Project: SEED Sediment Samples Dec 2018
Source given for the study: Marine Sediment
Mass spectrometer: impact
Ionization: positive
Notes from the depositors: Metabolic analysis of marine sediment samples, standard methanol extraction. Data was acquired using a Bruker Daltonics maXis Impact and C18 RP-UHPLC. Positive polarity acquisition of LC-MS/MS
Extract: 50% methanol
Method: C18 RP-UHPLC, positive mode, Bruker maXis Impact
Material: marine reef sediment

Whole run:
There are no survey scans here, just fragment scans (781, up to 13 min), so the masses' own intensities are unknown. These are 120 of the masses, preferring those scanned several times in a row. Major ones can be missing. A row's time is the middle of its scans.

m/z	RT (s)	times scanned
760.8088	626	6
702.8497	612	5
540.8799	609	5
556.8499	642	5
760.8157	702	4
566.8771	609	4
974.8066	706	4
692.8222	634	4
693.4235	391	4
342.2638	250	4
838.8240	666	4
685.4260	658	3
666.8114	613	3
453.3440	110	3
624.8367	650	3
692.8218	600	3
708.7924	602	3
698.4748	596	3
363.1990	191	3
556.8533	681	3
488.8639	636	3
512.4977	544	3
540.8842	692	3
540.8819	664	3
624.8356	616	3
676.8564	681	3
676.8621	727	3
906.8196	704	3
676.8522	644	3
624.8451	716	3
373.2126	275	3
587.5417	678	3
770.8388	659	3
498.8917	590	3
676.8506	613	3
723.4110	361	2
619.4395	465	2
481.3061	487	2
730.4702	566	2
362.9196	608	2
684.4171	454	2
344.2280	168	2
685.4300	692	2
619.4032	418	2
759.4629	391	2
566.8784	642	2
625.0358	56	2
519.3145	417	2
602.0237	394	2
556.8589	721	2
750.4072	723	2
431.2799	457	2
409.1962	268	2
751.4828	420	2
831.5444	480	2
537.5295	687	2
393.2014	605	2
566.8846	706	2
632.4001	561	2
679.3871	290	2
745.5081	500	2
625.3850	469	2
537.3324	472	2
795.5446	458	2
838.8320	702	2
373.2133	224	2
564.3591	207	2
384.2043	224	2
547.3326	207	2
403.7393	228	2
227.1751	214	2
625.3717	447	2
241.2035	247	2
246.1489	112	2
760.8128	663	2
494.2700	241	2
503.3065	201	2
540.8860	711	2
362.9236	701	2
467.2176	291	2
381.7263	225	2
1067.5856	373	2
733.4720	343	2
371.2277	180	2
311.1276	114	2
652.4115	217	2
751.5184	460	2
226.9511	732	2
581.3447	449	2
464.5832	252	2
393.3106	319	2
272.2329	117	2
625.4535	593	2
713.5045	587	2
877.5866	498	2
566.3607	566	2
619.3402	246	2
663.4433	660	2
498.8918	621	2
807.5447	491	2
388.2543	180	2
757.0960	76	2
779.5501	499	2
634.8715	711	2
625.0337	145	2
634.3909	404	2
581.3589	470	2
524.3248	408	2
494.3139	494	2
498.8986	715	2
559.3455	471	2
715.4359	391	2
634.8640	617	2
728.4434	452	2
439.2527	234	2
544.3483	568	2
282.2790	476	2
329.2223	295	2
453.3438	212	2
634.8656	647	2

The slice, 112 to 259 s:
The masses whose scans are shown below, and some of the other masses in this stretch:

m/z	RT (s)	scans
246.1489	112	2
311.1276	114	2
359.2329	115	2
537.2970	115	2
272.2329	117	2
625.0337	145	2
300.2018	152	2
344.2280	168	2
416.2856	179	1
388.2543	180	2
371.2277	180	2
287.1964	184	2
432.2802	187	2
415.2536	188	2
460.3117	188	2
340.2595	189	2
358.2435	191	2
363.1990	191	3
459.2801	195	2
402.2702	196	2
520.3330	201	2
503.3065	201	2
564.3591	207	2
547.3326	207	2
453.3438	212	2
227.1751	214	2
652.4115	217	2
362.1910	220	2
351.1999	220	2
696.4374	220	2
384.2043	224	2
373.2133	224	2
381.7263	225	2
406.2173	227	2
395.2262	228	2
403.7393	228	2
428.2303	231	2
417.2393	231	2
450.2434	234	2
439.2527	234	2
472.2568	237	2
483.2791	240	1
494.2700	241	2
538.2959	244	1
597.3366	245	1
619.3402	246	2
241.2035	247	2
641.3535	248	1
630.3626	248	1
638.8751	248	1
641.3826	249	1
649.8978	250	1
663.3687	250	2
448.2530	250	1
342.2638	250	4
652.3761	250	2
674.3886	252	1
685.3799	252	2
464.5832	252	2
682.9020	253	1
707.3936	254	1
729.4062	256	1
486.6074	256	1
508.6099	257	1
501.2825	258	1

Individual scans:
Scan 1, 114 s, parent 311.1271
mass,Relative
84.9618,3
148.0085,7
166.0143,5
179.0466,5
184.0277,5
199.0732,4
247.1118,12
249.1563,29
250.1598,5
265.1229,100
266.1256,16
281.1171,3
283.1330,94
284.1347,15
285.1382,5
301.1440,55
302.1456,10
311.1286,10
Neutral losses: CH2O2 + H2O to 247.1118. Tentative composition C19H19O4+. Estimated probability 0.88.

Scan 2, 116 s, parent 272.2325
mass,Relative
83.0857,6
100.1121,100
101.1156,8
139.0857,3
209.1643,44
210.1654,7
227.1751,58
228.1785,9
Neutral losses: C2H7N to 227.1751. Small ions: 100.1121 C6H14N+, 83.0857 C6H11+. Formula candidates: C14H30N3O2+ 0.10.

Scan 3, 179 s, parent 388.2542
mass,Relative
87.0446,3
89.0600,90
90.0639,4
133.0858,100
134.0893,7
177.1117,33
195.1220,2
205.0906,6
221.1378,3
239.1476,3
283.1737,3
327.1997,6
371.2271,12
Neutral losses: NH3 to 371.2271. [M+NH4]+ of C16H34O9, probably Octaethylene glycol, OCCOCCOCCOCCOCCOCCOCCOCCO. Estimated probability 0.89. Class: Organooxygen compounds.
Structure candidates for C16H34O9 [M+NH4]+, most likely first:
- Octaethylene glycol, OCCOCCOCCOCCOCCOCCOCCOCCO 89%
- not listed 11%

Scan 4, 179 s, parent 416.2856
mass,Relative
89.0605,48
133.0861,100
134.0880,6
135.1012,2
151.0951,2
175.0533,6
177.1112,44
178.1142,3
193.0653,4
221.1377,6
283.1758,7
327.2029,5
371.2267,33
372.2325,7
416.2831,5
Neutral losses: C2H7N to 371.2267. C18H42NO9+; most likely C18H38O9 as [M+NH4]+. No structure assigned. Estimated probability 0.83. Class: Organooxygen compounds.
Structure candidates for C18H38O9 [M+NH4]+, most likely first:
- 3,6,9,12,15,18,21,24-octaoxahexacosan-1-ol, CCOCCOCCOCCOCCOCCOCCOCCOCCO 41%
- not listed 59%

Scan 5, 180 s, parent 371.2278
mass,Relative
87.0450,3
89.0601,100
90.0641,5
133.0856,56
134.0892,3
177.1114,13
Comes out with scan 3, and the two masses fit one molecule, C16H34O9, as [M+NH4]+ there and [M+H]+ here. Octaethylene glycol, OCCOCCOCCOCCOCCOCCOCCOCCO; C16H34O9, [M+H]+. No standard was run. Estimated probability 0.92. Class: Organooxygen compounds.
Structure candidates for C16H34O9 [M+H]+, most likely first:
- Octaethylene glycol, OCCOCCOCCOCCOCCOCCOCCOCCO 92%
- not listed 8%

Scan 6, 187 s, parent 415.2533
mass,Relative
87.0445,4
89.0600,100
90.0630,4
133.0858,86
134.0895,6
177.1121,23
Putatively Nonaethylene glycol (C18H38O10, [M+H]+): OCCOCCOCCOCCOCCOCCOCCOCCOCCO

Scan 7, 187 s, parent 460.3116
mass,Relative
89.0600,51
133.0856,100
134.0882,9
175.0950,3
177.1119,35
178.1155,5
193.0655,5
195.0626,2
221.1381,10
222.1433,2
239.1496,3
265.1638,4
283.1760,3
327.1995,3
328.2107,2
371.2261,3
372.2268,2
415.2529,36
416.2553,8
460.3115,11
Neutral losses: C2H7N to 415.2529. [M+NH4]+ of C20H42O10; best candidate, uncertain: PEG-10EO, CCOCCOCCOCCOCCOCCOCCOCCOCCOCCO. Estimated probability 0.54. Class: Organooxygen compounds.
Structure candidates for C20H42O10 [M+NH4]+, most likely first:
- PEG-10EO, CCOCCOCCOCCOCCOCCOCCOCCOCCOCCO 54%
- not listed 46%

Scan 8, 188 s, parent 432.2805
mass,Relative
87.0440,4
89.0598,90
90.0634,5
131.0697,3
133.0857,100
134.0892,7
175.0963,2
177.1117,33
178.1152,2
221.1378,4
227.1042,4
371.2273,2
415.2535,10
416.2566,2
Comes out with scan 6, and the two masses fit one molecule, C18H38O10, as [M+H]+ there and [M+NH4]+ here. [M+NH4]+ of C18H38O10, probably Nonaethylene glycol, OCCOCCOCCOCCOCCOCCOCCOCCOCCO. Estimated probability 0.88. Class: Organooxygen compounds.
Structure candidates for C18H38O10 [M+NH4]+, most likely first:
- Nonaethylene glycol, OCCOCCOCCOCCOCCOCCOCCOCCOCCO 88%
- not listed 12%

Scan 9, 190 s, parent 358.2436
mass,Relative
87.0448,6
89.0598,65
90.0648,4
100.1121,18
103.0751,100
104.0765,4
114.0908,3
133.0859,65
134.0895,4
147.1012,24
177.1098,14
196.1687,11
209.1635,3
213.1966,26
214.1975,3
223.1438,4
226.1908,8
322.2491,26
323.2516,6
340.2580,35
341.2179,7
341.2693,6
[M+NH4]+ of C15H32O8; best candidate, uncertain: COCCOCCOCCOCCOCCOCCOCCO. Estimated probability 0.60. Class: Organooxygen compounds.
Structure candidates for C15H32O8 [M+NH4]+, most likely first:
- COCCOCCOCCOCCOCCOCCOCCO 60%
- not listed 40%

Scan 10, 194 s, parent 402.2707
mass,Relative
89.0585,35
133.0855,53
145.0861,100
[M+NH4]+ of C17H36O9; best candidate, uncertain: COCCOCCOCCOCCOCCOCCOCCOCCO. A better scan would help confirm this. Estimated probability 0.70.
Structure candidates for C17H36O9 [M+NH4]+, most likely first:
- COCCOCCOCCOCCOCCOCCOCCOCCO 70%
- not listed 30%

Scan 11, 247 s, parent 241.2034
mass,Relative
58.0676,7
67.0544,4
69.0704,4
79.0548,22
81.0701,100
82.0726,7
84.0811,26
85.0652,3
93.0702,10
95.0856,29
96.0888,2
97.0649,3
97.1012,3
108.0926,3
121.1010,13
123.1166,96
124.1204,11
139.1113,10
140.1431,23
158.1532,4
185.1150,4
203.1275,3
Small ions: 140.1431 C9H18N+, 84.0811 C5H10N+. Possible markers: 84.0811 (lysine or pipecolate immonium).

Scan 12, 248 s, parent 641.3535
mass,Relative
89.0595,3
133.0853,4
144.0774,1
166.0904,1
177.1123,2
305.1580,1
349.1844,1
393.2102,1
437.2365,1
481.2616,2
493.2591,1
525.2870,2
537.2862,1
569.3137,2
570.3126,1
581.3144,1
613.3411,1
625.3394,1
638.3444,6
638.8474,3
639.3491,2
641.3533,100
Small ions: 133.0853 C6H13O3+, 89.0595 C4H9O2+. Possible markers: 133.0853 (polyethylene glycol unit), 89.0595 (polyethylene glycol unit).

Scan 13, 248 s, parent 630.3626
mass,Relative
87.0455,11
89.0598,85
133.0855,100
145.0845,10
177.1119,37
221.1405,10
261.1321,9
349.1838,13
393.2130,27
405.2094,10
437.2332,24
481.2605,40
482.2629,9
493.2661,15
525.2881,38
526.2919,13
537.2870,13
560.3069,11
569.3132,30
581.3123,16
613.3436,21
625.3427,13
Small ions: 133.0855 C6H13O3+, 89.0598 C4H9O2+. Possible markers: 133.0855 (polyethylene glycol unit), 89.0598 (polyethylene glycol unit).

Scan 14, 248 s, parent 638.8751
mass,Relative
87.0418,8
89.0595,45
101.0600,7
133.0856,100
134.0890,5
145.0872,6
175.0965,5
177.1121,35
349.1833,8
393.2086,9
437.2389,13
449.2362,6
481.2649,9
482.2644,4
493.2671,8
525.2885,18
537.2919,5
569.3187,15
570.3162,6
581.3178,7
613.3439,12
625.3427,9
Small ions: 133.0856 C6H13O3+, 101.0600 C5H9O2+, 89.0595 C4H9O2+. Possible markers: 133.0856 (polyethylene glycol unit), 89.0595 (polyethylene glycol unit).

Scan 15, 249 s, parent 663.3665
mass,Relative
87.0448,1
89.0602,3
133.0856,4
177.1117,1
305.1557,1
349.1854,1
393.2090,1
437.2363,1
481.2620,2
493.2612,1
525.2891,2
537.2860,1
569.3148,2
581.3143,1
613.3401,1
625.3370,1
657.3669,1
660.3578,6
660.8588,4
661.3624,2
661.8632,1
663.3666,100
Small ions: 133.0856 C6H13O3+, 89.0602 C4H9O2+. Possible markers: 133.0856 (polyethylene glycol unit), 89.0602 (polyethylene glycol unit).

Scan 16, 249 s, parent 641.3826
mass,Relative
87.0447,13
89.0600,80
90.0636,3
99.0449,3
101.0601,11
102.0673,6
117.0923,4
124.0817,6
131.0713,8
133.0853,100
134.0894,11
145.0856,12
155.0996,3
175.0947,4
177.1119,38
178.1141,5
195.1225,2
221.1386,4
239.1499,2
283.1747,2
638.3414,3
Small ions: 145.0856 C7H13O3+, 133.0853 C6H13O3+, 101.0601 C5H9O2+, 89.0600 C4H9O2+. Possible markers: 133.0853 (polyethylene glycol unit), 89.0600 (polyethylene glycol unit).

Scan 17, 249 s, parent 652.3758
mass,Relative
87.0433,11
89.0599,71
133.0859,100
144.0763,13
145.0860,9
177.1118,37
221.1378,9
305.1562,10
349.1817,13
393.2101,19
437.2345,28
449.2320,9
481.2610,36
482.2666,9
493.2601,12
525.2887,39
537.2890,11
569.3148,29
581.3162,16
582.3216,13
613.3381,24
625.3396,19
Small ions: 145.0860 C7H13O3+, 144.0763 C5H10N3O2+, 133.0859 C6H13O3+, 89.0599 C4H9O2+. Possible markers: 133.0859 (polyethylene glycol unit), 89.0599 (polyethylene glycol unit).

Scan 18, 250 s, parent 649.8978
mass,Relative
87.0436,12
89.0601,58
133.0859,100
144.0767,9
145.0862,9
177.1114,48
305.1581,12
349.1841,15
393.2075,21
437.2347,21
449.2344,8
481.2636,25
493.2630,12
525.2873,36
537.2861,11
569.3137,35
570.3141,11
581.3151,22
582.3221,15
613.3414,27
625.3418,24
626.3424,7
Small ions: 145.0862 C7H13O3+, 144.0767 C5H10N3O2+, 133.0859 C6H13O3+, 89.0601 C4H9O2+, 87.0436 C4H7O2+. Possible markers: 133.0859 (polyethylene glycol unit), 89.0601 (polyethylene glycol unit).

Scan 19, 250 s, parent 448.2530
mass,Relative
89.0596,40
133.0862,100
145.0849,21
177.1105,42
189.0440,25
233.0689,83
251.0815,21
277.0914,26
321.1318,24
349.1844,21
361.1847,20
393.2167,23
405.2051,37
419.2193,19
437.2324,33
Small ions: 133.0862 C6H13O3+, 89.0596 C4H9O2+. Possible markers: 133.0862 (polyethylene glycol unit), 89.0596 (polyethylene glycol unit).

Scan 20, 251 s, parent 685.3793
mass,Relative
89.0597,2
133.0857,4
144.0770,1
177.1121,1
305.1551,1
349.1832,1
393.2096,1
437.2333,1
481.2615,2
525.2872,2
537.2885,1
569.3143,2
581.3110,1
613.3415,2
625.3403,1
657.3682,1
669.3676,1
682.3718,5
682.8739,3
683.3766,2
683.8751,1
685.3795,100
Small ions: 144.0770 C5H10N3O2+, 133.0857 C6H13O3+, 89.0597 C4H9O2+. Possible markers: 133.0857 (polyethylene glycol unit), 89.0597 (polyethylene glycol unit).

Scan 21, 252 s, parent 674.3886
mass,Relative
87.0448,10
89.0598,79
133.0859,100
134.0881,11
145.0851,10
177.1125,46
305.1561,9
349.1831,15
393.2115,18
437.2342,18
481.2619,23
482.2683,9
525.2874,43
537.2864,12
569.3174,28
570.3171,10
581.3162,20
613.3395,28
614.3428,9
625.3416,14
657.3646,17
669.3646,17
Small ions: 133.0859 C6H13O3+, 89.0598 C4H9O2+. Possible markers: 133.0859 (polyethylene glycol unit), 89.0598 (polyethylene glycol unit).

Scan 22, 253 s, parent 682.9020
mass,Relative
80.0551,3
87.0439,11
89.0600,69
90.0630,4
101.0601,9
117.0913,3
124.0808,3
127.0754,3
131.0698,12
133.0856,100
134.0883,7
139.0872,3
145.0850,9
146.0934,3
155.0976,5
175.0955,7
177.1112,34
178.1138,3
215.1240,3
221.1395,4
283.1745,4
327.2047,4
Small ions: 133.0856 C6H13O3+, 131.0698 C6H11O3+, 101.0601 C5H9O2+, 89.0600 C4H9O2+, 87.0439 C4H7O2+. Possible markers: 133.0856 (polyethylene glycol unit), 89.0600 (polyethylene glycol unit).

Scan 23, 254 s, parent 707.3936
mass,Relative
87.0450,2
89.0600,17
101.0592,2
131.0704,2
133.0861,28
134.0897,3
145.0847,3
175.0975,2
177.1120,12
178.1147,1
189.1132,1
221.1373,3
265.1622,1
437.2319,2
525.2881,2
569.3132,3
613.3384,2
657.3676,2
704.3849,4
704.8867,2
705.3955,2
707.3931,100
Small ions: 133.0861 C6H13O3+, 131.0704 C6H11O3+, 89.0600 C4H9O2+. Possible markers: 133.0861 (polyethylene glycol unit), 89.0600 (polyethylene glycol unit).

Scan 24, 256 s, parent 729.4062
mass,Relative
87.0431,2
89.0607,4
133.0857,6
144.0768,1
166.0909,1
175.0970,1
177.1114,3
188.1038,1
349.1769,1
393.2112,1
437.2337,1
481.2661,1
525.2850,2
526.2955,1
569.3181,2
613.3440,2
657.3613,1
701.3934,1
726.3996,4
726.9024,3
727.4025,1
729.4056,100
Small ions: 144.0768 C5H10N3O2+, 133.0857 C6H13O3+. Possible markers: 133.0857 (polyethylene glycol unit).

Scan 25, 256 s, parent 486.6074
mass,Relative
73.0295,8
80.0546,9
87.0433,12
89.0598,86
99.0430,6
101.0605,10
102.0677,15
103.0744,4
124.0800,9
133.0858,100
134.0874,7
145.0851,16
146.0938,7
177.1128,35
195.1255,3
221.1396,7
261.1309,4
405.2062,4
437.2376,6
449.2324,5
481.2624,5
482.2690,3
Small ions: 133.0858 C6H13O3+, 89.0598 C4H9O2+. Possible markers: 133.0858 (polyethylene glycol unit), 89.0598 (polyethylene glycol unit).

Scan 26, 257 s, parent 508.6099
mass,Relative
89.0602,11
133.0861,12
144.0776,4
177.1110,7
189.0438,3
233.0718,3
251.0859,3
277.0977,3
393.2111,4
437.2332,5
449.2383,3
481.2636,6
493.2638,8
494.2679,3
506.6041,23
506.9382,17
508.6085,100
Small ions: 133.0861 C6H13O3+, 89.0602 C4H9O2+. Possible markers: 133.0861 (polyethylene glycol unit), 89.0602 (polyethylene glycol unit).

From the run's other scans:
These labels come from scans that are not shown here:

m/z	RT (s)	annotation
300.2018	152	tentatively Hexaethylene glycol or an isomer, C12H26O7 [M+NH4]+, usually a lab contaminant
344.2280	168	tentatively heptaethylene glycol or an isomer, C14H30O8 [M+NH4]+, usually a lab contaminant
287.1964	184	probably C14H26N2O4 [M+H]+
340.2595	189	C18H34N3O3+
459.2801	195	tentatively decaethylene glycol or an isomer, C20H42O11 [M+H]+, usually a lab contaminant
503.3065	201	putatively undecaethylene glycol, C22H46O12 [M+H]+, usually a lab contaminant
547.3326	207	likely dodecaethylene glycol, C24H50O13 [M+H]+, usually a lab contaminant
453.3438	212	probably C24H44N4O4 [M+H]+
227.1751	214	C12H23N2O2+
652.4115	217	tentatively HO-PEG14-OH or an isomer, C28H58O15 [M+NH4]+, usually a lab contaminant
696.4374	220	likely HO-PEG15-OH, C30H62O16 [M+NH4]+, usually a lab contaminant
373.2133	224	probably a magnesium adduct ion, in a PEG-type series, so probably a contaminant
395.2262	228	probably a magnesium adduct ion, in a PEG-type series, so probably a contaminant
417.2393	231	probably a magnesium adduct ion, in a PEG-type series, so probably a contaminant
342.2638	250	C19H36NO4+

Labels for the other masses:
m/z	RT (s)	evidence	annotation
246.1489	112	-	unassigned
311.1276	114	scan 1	tentatively C19H19O4+
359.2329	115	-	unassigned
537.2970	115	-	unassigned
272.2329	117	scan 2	unassigned
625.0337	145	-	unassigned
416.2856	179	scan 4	probably C18H38O9 [M+NH4]+, in a PEG-type series, so probably a contaminant
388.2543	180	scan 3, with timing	probably [M+NH4]+ of the molecule that gives 371.2277 (Octaethylene glycol), usually a lab contaminant
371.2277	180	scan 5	Octaethylene glycol, C16H34O9 [M+H]+, usually a lab contaminant
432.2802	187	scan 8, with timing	probably [M+NH4]+ of the molecule that gives 415.2536 (putatively Nonaethylene glycol), usually a lab contaminant
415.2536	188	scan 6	putatively Nonaethylene glycol, C18H38O10 [M+H]+, usually a lab contaminant
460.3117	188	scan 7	tentatively PEG-10EO, C20H42O10 [M+NH4]+, usually a lab contaminant
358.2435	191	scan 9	tentatively COCCOCCOCCOCCOCCOCCOCCO, C15H32O8 [M+NH4]+, usually a lab contaminant
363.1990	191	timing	probably [M+Na]+ of the molecule that gives 358.2435 (tentatively COCCOCCOCCOCCOCCOCCOCCO), usually a lab contaminant
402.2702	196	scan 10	tentatively COCCOCCOCCOCCOCCOCCOCCOCCO, C17H36O9 [M+NH4]+, usually a lab contaminant
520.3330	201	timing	probably [M+NH4]+ of the molecule that gives 503.3065 (putatively undecaethylene glycol), usually a lab contaminant
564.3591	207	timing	probably [M+NH4]+ of the molecule that gives 547.3326 (likely dodecaethylene glycol), usually a lab contaminant
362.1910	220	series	likely an ethoxylated polymer, one of a series with steps of C2H4O
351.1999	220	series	likely an ethoxylated polymer, one of a series with steps of C2H4O
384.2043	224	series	likely an ethoxylated polymer, one of a series with steps of C2H4O
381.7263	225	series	likely an ethoxylated polymer, one of a series with steps of C2H4O
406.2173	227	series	likely an ethoxylated polymer, one of a series with steps of C2H4O
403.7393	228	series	likely an ethoxylated polymer, one of a series with steps of C2H4O
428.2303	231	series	likely an ethoxylated polymer, one of a series with steps of C2H4O
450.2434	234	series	likely an ethoxylated polymer, one of a series with steps of C2H4O
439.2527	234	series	likely an ethoxylated polymer, one of a series with steps of C2H4O
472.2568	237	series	likely an ethoxylated polymer, one of a series with steps of C2H4O
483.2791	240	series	likely an ethoxylated polymer, one of a series with steps of C2H4O
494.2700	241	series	likely an ethoxylated polymer, one of a series with steps of C2H4O
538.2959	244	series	likely an ethoxylated polymer, one of a series with steps of C2H4O
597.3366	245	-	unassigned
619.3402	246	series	likely an ethoxylated polymer, one of a series with steps of C2H4O
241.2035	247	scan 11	unassigned
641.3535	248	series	likely an ethoxylated polymer, one of a series with steps of C2H4O
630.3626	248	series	likely an ethoxylated polymer, one of a series with steps of C2H4O
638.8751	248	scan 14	unassigned
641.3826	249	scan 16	unassigned
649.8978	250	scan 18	unassigned
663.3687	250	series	likely an ethoxylated polymer, one of a series with steps of C2H4O
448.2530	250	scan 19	unassigned
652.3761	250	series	likely an ethoxylated polymer, one of a series with steps of C2H4O
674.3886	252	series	likely an ethoxylated polymer, one of a series with steps of C2H4O
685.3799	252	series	likely an ethoxylated polymer, one of a series with steps of C2H4O
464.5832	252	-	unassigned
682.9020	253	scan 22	unassigned
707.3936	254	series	likely an ethoxylated polymer, one of a series with steps of C2H4O
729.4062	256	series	likely an ethoxylated polymer, one of a series with steps of C2H4O
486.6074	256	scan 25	unassigned
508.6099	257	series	likely an ethoxylated polymer, one of a series with steps of C2H4O
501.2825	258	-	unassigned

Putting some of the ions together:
- At 180 s, 2 masses probably come from one molecule, Octaethylene glycol (C16H34O9), usually a lab contaminant: 371.2277 [M+H]+ and 388.2543 [M+NH4]+.
- At 188 s, 2 masses probably come from one molecule, putatively Nonaethylene glycol (C18H38O10), usually a lab contaminant: 415.2536 [M+H]+ and 432.2802 [M+NH4]+.
- At 191 s, 2 masses probably come from one molecule, tentatively COCCOCCOCCOCCOCCOCCOCCO (C15H32O8), usually a lab contaminant: 358.2435 [M+NH4]+ and 363.1990 [M+Na]+.
- At 201 s, 2 masses probably come from one molecule, putatively undecaethylene glycol (C22H46O12), usually a lab contaminant: 503.3065 [M+H]+ and 520.3330 [M+NH4]+.
- At 207 s, 2 masses probably come from one molecule, likely dodecaethylene glycol (C24H50O13), usually a lab contaminant: 547.3326 [M+H]+ and 564.3591 [M+NH4]+.